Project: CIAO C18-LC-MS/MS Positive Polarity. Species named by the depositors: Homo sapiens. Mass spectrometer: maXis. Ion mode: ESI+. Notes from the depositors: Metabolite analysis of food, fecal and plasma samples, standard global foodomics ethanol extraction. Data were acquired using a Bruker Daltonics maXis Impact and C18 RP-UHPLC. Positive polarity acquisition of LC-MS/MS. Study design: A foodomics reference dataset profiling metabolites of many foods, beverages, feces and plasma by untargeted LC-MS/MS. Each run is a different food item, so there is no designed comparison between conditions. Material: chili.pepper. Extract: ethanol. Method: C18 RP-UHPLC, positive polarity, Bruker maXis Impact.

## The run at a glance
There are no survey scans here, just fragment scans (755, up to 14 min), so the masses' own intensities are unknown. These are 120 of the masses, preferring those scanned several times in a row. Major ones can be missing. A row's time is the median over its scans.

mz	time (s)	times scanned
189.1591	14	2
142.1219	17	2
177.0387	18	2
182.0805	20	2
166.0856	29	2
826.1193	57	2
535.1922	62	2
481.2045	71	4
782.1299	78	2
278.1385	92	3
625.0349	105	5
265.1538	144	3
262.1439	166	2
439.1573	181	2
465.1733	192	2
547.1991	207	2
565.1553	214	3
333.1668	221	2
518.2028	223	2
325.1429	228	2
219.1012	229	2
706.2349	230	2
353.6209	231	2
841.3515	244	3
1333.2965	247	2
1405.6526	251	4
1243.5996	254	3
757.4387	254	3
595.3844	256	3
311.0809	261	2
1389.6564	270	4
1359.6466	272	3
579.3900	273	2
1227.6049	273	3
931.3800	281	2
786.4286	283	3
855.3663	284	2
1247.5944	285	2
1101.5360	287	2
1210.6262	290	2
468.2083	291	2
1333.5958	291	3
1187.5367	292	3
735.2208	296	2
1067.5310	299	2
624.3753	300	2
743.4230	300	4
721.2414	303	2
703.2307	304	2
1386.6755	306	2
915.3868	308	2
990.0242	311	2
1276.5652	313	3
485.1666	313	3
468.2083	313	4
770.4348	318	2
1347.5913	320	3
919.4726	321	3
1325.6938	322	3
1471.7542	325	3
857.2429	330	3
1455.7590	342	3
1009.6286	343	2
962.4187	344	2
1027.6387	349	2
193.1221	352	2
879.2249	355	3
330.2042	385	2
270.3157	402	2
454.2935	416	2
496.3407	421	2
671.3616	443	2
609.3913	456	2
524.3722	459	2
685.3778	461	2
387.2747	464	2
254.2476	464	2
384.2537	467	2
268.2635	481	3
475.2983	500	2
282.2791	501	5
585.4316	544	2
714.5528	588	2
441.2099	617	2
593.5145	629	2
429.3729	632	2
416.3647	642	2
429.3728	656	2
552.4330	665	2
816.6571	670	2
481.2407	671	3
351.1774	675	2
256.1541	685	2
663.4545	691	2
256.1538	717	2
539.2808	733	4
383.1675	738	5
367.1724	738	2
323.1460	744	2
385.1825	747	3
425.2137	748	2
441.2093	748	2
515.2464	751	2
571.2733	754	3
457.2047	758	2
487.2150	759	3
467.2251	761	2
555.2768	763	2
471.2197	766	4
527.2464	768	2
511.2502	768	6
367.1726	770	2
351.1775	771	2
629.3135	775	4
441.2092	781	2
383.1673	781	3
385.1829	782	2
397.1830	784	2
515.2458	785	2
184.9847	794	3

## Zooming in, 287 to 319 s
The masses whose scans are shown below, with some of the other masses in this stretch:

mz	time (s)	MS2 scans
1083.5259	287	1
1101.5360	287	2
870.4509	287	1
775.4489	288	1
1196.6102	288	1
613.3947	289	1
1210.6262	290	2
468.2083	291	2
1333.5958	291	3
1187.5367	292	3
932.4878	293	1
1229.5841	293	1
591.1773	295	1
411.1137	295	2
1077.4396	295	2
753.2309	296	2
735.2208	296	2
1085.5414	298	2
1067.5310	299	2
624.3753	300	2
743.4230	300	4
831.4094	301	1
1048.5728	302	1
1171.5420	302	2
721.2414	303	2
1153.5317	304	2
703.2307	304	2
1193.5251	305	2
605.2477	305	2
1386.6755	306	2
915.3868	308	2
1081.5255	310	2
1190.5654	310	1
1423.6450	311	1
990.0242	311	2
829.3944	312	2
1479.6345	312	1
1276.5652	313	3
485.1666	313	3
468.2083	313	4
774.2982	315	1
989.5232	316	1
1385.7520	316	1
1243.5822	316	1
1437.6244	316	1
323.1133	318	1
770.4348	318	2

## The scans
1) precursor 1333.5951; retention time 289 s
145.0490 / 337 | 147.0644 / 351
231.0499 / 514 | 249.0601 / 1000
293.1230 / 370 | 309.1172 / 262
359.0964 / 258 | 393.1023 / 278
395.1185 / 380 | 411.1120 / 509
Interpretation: Unknown.

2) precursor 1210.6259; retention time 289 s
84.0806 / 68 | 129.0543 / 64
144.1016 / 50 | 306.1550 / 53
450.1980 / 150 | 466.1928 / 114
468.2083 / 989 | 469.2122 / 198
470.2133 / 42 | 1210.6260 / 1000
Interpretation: Ion formula probably C57H96NO26+.
Fragment ions:
  m/z 84.0806 C5H10N+
  m/z 129.0543 C6H9O3+
  m/z 144.1016 C7H14NO2+
  m/z 306.1550 C13H24NO7+
  m/z 450.1980 C19H32NO11+
  m/z 466.1928 C19H32NO12+
  m/z 468.2083 C19H34NO12+
  m/z 1210.6260 precursor

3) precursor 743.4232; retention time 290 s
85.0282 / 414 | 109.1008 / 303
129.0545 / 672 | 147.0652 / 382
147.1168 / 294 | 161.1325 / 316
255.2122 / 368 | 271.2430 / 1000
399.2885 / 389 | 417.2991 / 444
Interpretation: Ion C38H63O14+, likely [M+H]+ of C38H62O14; structure open.
Fragment ions:
  m/z 85.0282 C4H5O2+
  m/z 109.1008 C8H13+
  m/z 129.0545 C6H9O3+
  m/z 147.0652 C6H11O4+
  m/z 147.1168 C11H15+
  m/z 161.1325 C12H17+
  m/z 271.2430 C20H31+
  m/z 399.2885 C26H39O3+
  m/z 417.2991 C26H41O4+

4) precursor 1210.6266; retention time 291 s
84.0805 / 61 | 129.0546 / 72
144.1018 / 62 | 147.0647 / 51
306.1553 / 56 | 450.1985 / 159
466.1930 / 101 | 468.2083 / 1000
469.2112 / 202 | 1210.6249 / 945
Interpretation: Ion formula probably C57H96NO26+.
Fragment ions:
  m/z 84.0805 C5H10N+
  m/z 129.0546 C6H9O3+
  m/z 144.1018 C7H14NO2+
  m/z 147.0647 C6H11O4+
  m/z 306.1553 C13H24NO7+
  m/z 450.1985 C19H32NO11+
  m/z 466.1930 C19H32NO12+
  m/z 468.2083 C19H34NO12+
  m/z 1210.6249 precursor

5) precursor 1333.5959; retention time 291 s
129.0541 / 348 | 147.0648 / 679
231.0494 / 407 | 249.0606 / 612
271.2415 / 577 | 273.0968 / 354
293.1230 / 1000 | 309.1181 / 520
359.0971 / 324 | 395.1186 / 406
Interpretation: No annotation.

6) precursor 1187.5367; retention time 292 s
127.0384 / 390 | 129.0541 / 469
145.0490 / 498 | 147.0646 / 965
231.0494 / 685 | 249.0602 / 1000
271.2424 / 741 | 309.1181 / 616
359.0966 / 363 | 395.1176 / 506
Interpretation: Ion formula probably C53H87O29+. Another ion of the same compound would help confirm this.
Fragment ions:
  m/z 127.0384 C6H7O3+
  m/z 129.0541 C6H9O3+
  m/z 145.0490 C6H9O4+
  m/z 147.0646 C6H11O4+
  m/z 231.0494 C9H11O7+
  m/z 249.0602 C9H13O8+
  m/z 271.2424 C20H31+
  m/z 309.1181 C12H21O9+
  m/z 359.0966 C15H19O10+
  m/z 395.1176 C15H23O12+

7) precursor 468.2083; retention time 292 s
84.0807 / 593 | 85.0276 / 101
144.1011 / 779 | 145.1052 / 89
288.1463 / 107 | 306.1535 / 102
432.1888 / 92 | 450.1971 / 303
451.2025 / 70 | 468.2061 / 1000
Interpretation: Ion formula probably C19H34NO12+.
Fragment ions:
  m/z 84.0807 C5H10N+
  m/z 85.0276 C4H5O2+
  m/z 144.1011 C7H14NO2+
  m/z 306.1535 C13H24NO7+ (loss of C6H10O5)
  m/z 450.1971 C19H32NO11+ (loss of H2O)
  m/z 468.2061 precursor

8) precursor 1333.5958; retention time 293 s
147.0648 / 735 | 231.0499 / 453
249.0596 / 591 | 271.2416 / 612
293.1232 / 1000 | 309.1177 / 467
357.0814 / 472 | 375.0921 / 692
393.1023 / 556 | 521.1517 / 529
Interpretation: Unassigned.

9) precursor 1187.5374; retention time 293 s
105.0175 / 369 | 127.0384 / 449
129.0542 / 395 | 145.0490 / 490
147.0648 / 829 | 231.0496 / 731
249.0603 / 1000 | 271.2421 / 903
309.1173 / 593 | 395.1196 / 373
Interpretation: Ion formula probably C53H87O29+. Another ion of the same compound would help confirm this.
Fragment ions:
  m/z 105.0175 C3H5O4+
  m/z 127.0384 C6H7O3+
  m/z 129.0542 C6H9O3+
  m/z 145.0490 C6H9O4+
  m/z 147.0648 C6H11O4+
  m/z 231.0496 C9H11O7+
  m/z 249.0603 C9H13O8+
  m/z 271.2421 C20H31+
  m/z 309.1173 C12H21O9+
  m/z 395.1196 C15H23O12+

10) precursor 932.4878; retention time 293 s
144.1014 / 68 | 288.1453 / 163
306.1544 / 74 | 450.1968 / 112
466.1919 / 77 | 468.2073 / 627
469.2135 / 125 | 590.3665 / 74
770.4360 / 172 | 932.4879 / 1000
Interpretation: Neutral losses: C6H10O5 to 770.4360.

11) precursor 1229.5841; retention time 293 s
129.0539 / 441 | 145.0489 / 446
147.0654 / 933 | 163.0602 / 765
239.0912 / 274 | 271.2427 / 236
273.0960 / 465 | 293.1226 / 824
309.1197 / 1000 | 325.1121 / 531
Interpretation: Ion formula probably C56H93O29+.
Fragment ions:
  m/z 129.0539 C6H9O3+
  m/z 145.0489 C6H9O4+
  m/z 147.0654 C6H11O4+
  m/z 163.0602 C6H11O5+
  m/z 239.0912 C12H15O5+
  m/z 271.2427 C20H31+
  m/z 273.0960 C12H17O7+
  m/z 293.1226 C12H21O8+
  m/z 309.1197 C12H21O9+
  m/z 325.1121 C12H21O10+
Candidates, with the chance of each:
  C=CC(C)(CCC=C(C)CCC=C(C)CCC=C(C)COC1OC(COC2OC(C)C(O)C(O)C2O)C(OC2OC(C)C(O)C(O)C2O)C(O)C1O)OC1OC(CO)C(OC2OC(CO)C(O)C(O)C2O)C(O)C1OC1OC(CO)C(O)C(O)C1O as [M+H-H2O]+: 21%
  Digitonin, CC1CCC2(OC1)OC1C(O)C3C4CCC5CC(OC6OC(CO)C(OC7OC(CO)C(O)C(OC8OCC(O)C(O)C8O)C7OC7OC(CO)C(O)C(OC8OC(CO)C(O)C(O)C8O)C7O)C(O)C6O)C(O)CC5(C)C4CCC3(C)C1C2C as [M+H]+: 7%
  none of these: 72%

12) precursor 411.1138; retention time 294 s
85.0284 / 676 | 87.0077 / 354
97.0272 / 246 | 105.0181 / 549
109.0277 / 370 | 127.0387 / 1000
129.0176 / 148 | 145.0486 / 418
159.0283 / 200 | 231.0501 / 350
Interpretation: Ion formula probably C15H23O13+.
Fragment ions:
  m/z 85.0284 C4H5O2+
  m/z 87.0077 C3H3O3+
  m/z 97.0272 C5H5O2+
  m/z 105.0181 C3H5O4+
  m/z 109.0277 C6H5O2+
  m/z 127.0387 C6H7O3+
  m/z 129.0176 C5H5O4+
  m/z 145.0486 C6H9O4+
  m/z 159.0283 C6H7O5+
  m/z 231.0501 C9H11O7+ (loss of C6H12O6)
Candidates for C15H24O14 [M+H-H2O]+, with the chance of each:
  O=C(O)CC(=O)OCC1OC(OC2C(CO)OC(O)C(O)C2O)C(O)C(O)C1O (in silico): 11%
  O=C(O)CC(=O)OCC1OC(OCC2OC(O)C(O)C(O)C2O)C(O)C(O)C1O (in silico): 6%
  none of these: 83%

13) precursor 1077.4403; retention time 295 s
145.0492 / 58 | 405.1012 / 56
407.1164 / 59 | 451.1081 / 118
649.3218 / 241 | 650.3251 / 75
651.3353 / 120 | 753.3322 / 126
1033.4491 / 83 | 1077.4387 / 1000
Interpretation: Neutral losses: CO2 to 1033.4491, C12H20O10 to 753.3322.

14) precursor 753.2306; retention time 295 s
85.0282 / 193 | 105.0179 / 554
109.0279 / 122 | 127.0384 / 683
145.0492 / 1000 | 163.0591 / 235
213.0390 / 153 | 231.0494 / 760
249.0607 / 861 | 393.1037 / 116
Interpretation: Ion C27H45O24+, likely [M+H]+ of C27H44O24; structure open.
Fragment ions:
  m/z 85.0282 C4H5O2+
  m/z 105.0179 C3H5O4+
  m/z 109.0279 C6H5O2+
  m/z 127.0384 C6H7O3+
  m/z 145.0492 C6H9O4+
  m/z 163.0591 C6H11O5+
  m/z 213.0390 C9H9O6+
  m/z 231.0494 C9H11O7+
  m/z 249.0607 C9H13O8+
  m/z 393.1037 C15H21O12+

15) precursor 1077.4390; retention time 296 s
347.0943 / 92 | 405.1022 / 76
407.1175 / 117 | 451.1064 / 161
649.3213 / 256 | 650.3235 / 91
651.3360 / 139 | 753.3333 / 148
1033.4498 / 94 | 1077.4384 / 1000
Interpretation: Neutral losses: CO2 to 1033.4498, C12H20O10 to 753.3333.

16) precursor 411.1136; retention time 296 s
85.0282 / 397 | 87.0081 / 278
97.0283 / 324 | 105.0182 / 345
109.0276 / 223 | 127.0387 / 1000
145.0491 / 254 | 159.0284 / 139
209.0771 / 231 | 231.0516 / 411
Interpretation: Ion formula probably C15H23O13+.
Fragment ions:
  m/z 85.0282 C4H5O2+
  m/z 87.0081 C3H3O3+
  m/z 97.0283 C5H5O2+
  m/z 105.0182 C3H5O4+
  m/z 109.0276 C6H5O2+
  m/z 127.0387 C6H7O3+
  m/z 145.0491 C6H9O4+
  m/z 159.0284 C6H7O5+
Candidates for C15H24O14 [M+H-H2O]+, with the chance of each:
  O=C(O)CC(=O)OCC1OC(OC2C(CO)OC(O)C(O)C2O)C(O)C(O)C1O (in silico): 11%
  O=C(O)CC(=O)OCC1OC(OCC2OC(O)C(O)C(O)C2O)C(O)C(O)C1O (in silico): 6%
  none of these: 83%

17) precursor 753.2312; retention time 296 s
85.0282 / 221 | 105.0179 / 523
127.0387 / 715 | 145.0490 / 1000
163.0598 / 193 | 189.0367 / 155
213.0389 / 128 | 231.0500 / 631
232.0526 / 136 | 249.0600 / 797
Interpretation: Ion C27H45O24+, likely [M+H]+ of C27H44O24; structure open.
Fragment ions:
  m/z 85.0282 C4H5O2+
  m/z 105.0179 C3H5O4+
  m/z 127.0387 C6H7O3+
  m/z 145.0490 C6H9O4+
  m/z 163.0598 C6H11O5+
  m/z 213.0389 C9H9O6+
  m/z 231.0500 C9H11O7+
  m/z 249.0600 C9H13O8+

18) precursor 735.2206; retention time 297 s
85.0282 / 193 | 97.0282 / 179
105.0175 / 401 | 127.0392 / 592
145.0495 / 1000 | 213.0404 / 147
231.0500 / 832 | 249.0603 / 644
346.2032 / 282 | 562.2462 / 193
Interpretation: Comes out with scan 14, and together they fit one molecule, C27H44O24, as [M+H]+ there and [M+H-H2O]+ here. The ion is then C27H43O23+.
Fragment ions:
  m/z 85.0282 C4H5O2+
  m/z 97.0282 C5H5O2+
  m/z 105.0175 C3H5O4+
  m/z 127.0392 C6H7O3+
  m/z 145.0495 C6H9O4+
  m/z 213.0404 C9H9O6+
  m/z 231.0500 C9H11O7+
  m/z 249.0603 C9H13O8+

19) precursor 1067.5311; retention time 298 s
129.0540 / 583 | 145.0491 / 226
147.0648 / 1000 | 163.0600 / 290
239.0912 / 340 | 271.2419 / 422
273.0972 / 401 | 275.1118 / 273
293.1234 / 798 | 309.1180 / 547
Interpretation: Composition C50H83O24+; not identified further.
Fragment ions:
  m/z 129.0540 C6H9O3+
  m/z 145.0491 C6H9O4+
  m/z 147.0648 C6H11O4+
  m/z 163.0600 C6H11O5+
  m/z 239.0912 C12H15O5+
  m/z 271.2419 C20H31+
  m/z 273.0972 C12H17O7+
  m/z 275.1118 C12H19O7+
  m/z 293.1234 C12H21O8+
  m/z 309.1180 C12H21O9+

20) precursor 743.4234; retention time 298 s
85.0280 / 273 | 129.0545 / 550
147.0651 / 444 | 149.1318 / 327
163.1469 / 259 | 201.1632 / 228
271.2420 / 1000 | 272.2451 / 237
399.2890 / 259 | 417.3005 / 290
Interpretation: Ion C38H63O14+, likely [M+H]+ of C38H62O14; structure open.
Fragment ions:
  m/z 85.0280 C4H5O2+
  m/z 129.0545 C6H9O3+
  m/z 147.0651 C6H11O4+
  m/z 149.1318 C11H17+
  m/z 163.1469 C12H19+
  m/z 201.1632 C15H21+
  m/z 271.2420 C20H31+
  m/z 399.2890 C26H39O3+
  m/z 417.3005 C26H41O4+

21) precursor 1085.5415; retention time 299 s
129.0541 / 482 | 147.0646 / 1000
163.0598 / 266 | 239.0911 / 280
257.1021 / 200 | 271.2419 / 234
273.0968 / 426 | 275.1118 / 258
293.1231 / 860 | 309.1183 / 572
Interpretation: Putatively Capsianoside ii (C50H84O25, [M+H]+): O1C(COC2OC(C)C(O)C(O)C2O)C(O)C(O)C(O)C1OC1C(O)C(C)OC(OCC(C)=CCCC(C)=CCCC(C)=CCCC(C)(C=C)OC2OC(CO)C(O)C(O)C2OC2OC(CO)C(O)C(O)C2O)C1O No standard was run, so an isomer is possible.
Fragment ions:
  m/z 129.0541 C6H9O3+
  m/z 147.0646 C6H11O4+
  m/z 163.0598 C6H11O5+
  m/z 239.0911 C12H15O5+
  m/z 257.1021 C12H17O6+
  m/z 271.2419 C20H31+
  m/z 273.0968 C12H17O7+
  m/z 275.1118 C12H19O7+
  m/z 293.1231 C12H21O8+
  m/z 309.1183 C12H21O9+

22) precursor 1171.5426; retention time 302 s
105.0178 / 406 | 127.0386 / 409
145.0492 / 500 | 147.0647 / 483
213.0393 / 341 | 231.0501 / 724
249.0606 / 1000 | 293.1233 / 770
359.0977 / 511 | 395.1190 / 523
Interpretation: Composition C53H87O28+; not identified further.
Fragment ions:
  m/z 105.0178 C3H5O4+
  m/z 127.0386 C6H7O3+
  m/z 145.0492 C6H9O4+
  m/z 147.0647 C6H11O4+
  m/z 213.0393 C9H9O6+
  m/z 231.0501 C9H11O7+
  m/z 249.0606 C9H13O8+
  m/z 293.1233 C12H21O8+
  m/z 359.0977 C15H19O10+
  m/z 395.1190 C15H23O12+

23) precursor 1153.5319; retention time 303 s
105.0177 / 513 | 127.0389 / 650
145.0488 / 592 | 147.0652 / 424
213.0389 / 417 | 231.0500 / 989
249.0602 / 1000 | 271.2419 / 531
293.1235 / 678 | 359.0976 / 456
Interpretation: Ion formula probably C53H85O27+.
Fragment ions:
  m/z 105.0177 C3H5O4+
  m/z 127.0389 C6H7O3+
  m/z 145.0488 C6H9O4+
  m/z 147.0652 C6H11O4+
  m/z 213.0389 C9H9O6+
  m/z 231.0500 C9H11O7+
  m/z 249.0602 C9H13O8+
  m/z 271.2419 C20H31+
  m/z 293.1235 C12H21O8+
  m/z 359.0976 C15H19O10+

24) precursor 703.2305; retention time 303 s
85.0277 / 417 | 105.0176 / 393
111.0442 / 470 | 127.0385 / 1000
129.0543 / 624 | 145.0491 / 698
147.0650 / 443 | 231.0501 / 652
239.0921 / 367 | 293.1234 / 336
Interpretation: Ion formula probably C27H43O21+.
Fragment ions:
  m/z 85.0277 C4H5O2+
  m/z 105.0176 C3H5O4+
  m/z 111.0442 C6H7O2+
  m/z 127.0385 C6H7O3+
  m/z 129.0543 C6H9O3+
  m/z 145.0491 C6H9O4+
  m/z 147.0650 C6H11O4+
  m/z 231.0501 C9H11O7+
  m/z 239.0921 C12H15O5+
  m/z 293.1234 C12H21O8+

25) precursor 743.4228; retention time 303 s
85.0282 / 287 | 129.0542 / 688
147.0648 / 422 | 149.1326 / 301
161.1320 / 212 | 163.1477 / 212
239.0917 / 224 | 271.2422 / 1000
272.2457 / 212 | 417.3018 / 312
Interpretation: Ion C38H63O14+, likely [M+H]+ of C38H62O14; structure open.
Fragment ions:
  m/z 85.0282 C4H5O2+
  m/z 129.0542 C6H9O3+
  m/z 147.0648 C6H11O4+
  m/z 149.1326 C11H17+
  m/z 161.1320 C12H17+
  m/z 163.1477 C12H19+
  m/z 239.0917 C12H15O5+
  m/z 271.2422 C20H31+
  m/z 417.3018 C26H41O4+

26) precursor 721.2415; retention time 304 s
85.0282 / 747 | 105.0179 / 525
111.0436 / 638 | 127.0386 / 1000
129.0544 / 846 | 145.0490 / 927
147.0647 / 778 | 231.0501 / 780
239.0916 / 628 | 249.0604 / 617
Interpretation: Ion C27H45O22+, likely [M+H]+ of C27H44O22; structure open.
Fragment ions:
  m/z 85.0282 C4H5O2+
  m/z 105.0179 C3H5O4+
  m/z 111.0436 C6H7O2+
  m/z 127.0386 C6H7O3+
  m/z 129.0544 C6H9O3+
  m/z 145.0490 C6H9O4+
  m/z 147.0647 C6H11O4+
  m/z 231.0501 C9H11O7+
  m/z 239.0916 C12H15O5+
  m/z 249.0604 C9H13O8+

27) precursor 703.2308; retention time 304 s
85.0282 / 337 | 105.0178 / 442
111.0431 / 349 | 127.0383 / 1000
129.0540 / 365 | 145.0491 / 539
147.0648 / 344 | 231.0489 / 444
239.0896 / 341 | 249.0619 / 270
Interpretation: Elutes with scan 26, and the two masses fit one molecule, C27H44O22, as [M+H]+ there and [M+H-H2O]+ here. So this ion is probably C27H43O21+.
Fragment ions:
  m/z 85.0282 C4H5O2+
  m/z 105.0178 C3H5O4+
  m/z 111.0431 C6H7O2+
  m/z 127.0383 C6H7O3+
  m/z 129.0540 C6H9O3+
  m/z 145.0491 C6H9O4+
  m/z 147.0648 C6H11O4+
  m/z 231.0489 C9H11O7+
  m/z 239.0896 C12H15O5+

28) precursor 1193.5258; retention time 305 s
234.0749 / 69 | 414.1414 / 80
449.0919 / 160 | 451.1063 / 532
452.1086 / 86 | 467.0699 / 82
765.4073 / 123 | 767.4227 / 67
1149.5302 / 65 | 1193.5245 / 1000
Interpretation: Ion C53H86NaO28+, likely [M+Na]+ of C53H86O28; structure open. Another ion of the same compound would help confirm this.
Fragment ions:
  m/z 1149.5302 C52H86NaO26+ (loss of CO2)
  m/z 1193.5245 precursor

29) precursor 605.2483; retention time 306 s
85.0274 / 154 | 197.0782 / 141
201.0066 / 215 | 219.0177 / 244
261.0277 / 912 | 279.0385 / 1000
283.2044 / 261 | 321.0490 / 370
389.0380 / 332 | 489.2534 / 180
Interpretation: Unknown.

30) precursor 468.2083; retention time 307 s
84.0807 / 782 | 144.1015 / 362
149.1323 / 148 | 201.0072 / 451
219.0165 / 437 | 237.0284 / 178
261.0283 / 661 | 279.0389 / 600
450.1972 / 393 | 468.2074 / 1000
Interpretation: Neutral losses: H2O to 450.1972, C12H20O10 to 144.1015. Low-mass fragments fit 149.1323 C11H17+, 84.0807 C5H10N+.

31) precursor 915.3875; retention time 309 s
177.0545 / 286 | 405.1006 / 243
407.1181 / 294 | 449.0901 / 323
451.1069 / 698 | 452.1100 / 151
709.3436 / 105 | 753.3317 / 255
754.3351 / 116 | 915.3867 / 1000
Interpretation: Neutral losses: C6H10O5 to 753.3317.

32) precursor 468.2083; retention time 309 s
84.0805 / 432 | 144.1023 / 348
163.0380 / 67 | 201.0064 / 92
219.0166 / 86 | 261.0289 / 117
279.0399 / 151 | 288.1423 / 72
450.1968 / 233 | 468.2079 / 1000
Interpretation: Neutral losses: H2O to 450.1968, C6H12O6 to 288.1423, C12H20O10 to 144.1023. Low-mass fragments fit 144.1023 C7H14NO2+, 84.0805 C5H10N+.

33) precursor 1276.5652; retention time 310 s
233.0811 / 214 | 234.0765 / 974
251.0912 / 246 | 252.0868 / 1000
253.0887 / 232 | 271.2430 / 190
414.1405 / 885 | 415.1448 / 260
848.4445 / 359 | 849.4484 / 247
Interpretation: Ion formula probably C66H82N7O19+.
Fragment ions:
  m/z 271.2430 C20H31+

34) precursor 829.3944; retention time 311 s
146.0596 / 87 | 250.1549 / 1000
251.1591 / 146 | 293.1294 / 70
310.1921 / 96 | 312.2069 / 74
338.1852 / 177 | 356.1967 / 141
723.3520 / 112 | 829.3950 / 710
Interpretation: Ion formula probably C42H62NaO15+. Another ion of the same compound would help confirm this.

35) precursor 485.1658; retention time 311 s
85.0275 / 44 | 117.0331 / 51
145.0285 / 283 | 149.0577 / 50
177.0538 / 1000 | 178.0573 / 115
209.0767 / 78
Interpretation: Composition C22H29O12+; not identified further.
Fragment ions:
  m/z 85.0275 C4H5O2+
  m/z 117.0331 C8H5O+
  m/z 145.0285 C9H5O2+
  m/z 149.0577 C9H9O2+
  m/z 177.0538 C10H9O3+

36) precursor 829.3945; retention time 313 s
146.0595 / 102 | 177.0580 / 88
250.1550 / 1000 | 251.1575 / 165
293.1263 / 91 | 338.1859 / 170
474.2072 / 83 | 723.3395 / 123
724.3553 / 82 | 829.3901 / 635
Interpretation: Ion formula probably C42H62NaO15+. Another ion of the same compound would help confirm this.
Fragment ions:
  m/z 723.3395 C40H51O12+
  m/z 829.3901 precursor

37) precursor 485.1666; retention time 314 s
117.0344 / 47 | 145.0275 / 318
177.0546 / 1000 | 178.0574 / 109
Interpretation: Composition C22H29O12+; not identified further.
Fragment ions:
  m/z 117.0344 C8H5O+
  m/z 145.0275 C9H5O2+
  m/z 177.0546 C10H9O3+

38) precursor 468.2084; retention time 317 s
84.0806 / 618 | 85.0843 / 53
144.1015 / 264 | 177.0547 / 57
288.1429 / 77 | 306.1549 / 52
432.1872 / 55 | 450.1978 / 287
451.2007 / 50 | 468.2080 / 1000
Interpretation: Ion formula probably C19H34NO12+.
Fragment ions:
  m/z 84.0806 C5H10N+
  m/z 144.1015 C7H14NO2+
  m/z 177.0547 C10H9O3+
  m/z 288.1429 C13H22NO6+ (loss of C6H12O6)
  m/z 306.1549 C13H24NO7+ (loss of C6H10O5)
  m/z 432.1872 C19H30NO10+ (loss of 2 H2O)
  m/z 450.1978 C19H32NO11+ (loss of H2O)
  m/z 468.2080 precursor

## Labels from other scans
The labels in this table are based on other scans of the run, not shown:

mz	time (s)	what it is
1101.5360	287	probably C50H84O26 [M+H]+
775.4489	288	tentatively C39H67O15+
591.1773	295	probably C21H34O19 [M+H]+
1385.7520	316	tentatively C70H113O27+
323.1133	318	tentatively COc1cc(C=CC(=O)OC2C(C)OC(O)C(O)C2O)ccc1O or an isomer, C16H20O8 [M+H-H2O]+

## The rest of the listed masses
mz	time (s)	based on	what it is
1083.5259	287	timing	probably [M+H-H2O]+ of the molecule that gives 1101.5360 (C50H84O26)
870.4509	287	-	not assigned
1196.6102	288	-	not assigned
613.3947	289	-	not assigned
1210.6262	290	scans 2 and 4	tentatively C57H96NO26+
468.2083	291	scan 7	tentatively C19H34NO12+
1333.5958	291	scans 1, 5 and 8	not assigned
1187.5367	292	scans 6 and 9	tentatively C53H87O29+
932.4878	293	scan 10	not assigned
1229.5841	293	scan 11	tentatively C56H93O29+
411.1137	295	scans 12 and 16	tentatively C15H23O13+
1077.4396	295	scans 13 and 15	not assigned
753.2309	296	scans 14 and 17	probably C27H44O24 [M+H]+
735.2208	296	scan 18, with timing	probably [M+H-H2O]+ of the molecule that gives 753.2309 (C27H44O24)
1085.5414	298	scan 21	putatively Capsianoside ii or an isomer, C50H84O25 [M+H]+
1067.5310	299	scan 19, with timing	probably [M+H-H2O]+ of the molecule that gives 1085.5414 (putatively Capsianoside ii or an isomer)
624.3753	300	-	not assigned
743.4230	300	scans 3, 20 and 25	probably C38H62O14 [M+H]+
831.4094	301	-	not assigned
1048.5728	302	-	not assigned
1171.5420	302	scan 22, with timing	probably [M+H]+ of the molecule that gives 1193.5251 (C53H86O28)
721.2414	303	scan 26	probably C27H44O22 [M+H]+
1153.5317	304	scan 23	tentatively C53H85O27+
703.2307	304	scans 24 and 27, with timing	probably [M+H-H2O]+ of the molecule that gives 721.2414 (C27H44O22)
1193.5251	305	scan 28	probably C53H86O28 [M+Na]+
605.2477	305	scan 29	not assigned
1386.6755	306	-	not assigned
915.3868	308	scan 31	not assigned
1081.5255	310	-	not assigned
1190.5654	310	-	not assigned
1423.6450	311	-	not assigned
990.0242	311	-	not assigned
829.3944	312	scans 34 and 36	tentatively C42H62NaO15+
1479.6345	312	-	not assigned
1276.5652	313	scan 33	tentatively C66H82N7O19+
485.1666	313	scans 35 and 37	C22H29O12+
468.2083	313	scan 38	tentatively C19H34NO12+
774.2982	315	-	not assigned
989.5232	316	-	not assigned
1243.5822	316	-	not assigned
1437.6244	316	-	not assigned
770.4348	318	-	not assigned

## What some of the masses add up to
- At 287 s, 2 masses probably come from one molecule, C50H84O26: 1101.5360 [M+H]+ and 1083.5259 [M+H-H2O]+.
- At 296 s, 2 masses probably come from one molecule, C27H44O24: 753.2309 [M+H]+ and 735.2208 [M+H-H2O]+.
- At 298 s, 2 masses probably come from one molecule, putatively Capsianoside ii or an isomer (C50H84O25): 1085.5414 [M+H]+ and 1067.5310 [M+H-H2O]+.
- At 303 s, 2 masses probably come from one molecule, C27H44O22: 721.2414 [M+H]+ and 703.2307 [M+H-H2O]+.
- At 305 s, 2 masses probably come from one molecule, C53H86O28: 1193.5251 [M+Na]+ and 1171.5420 [M+H]+.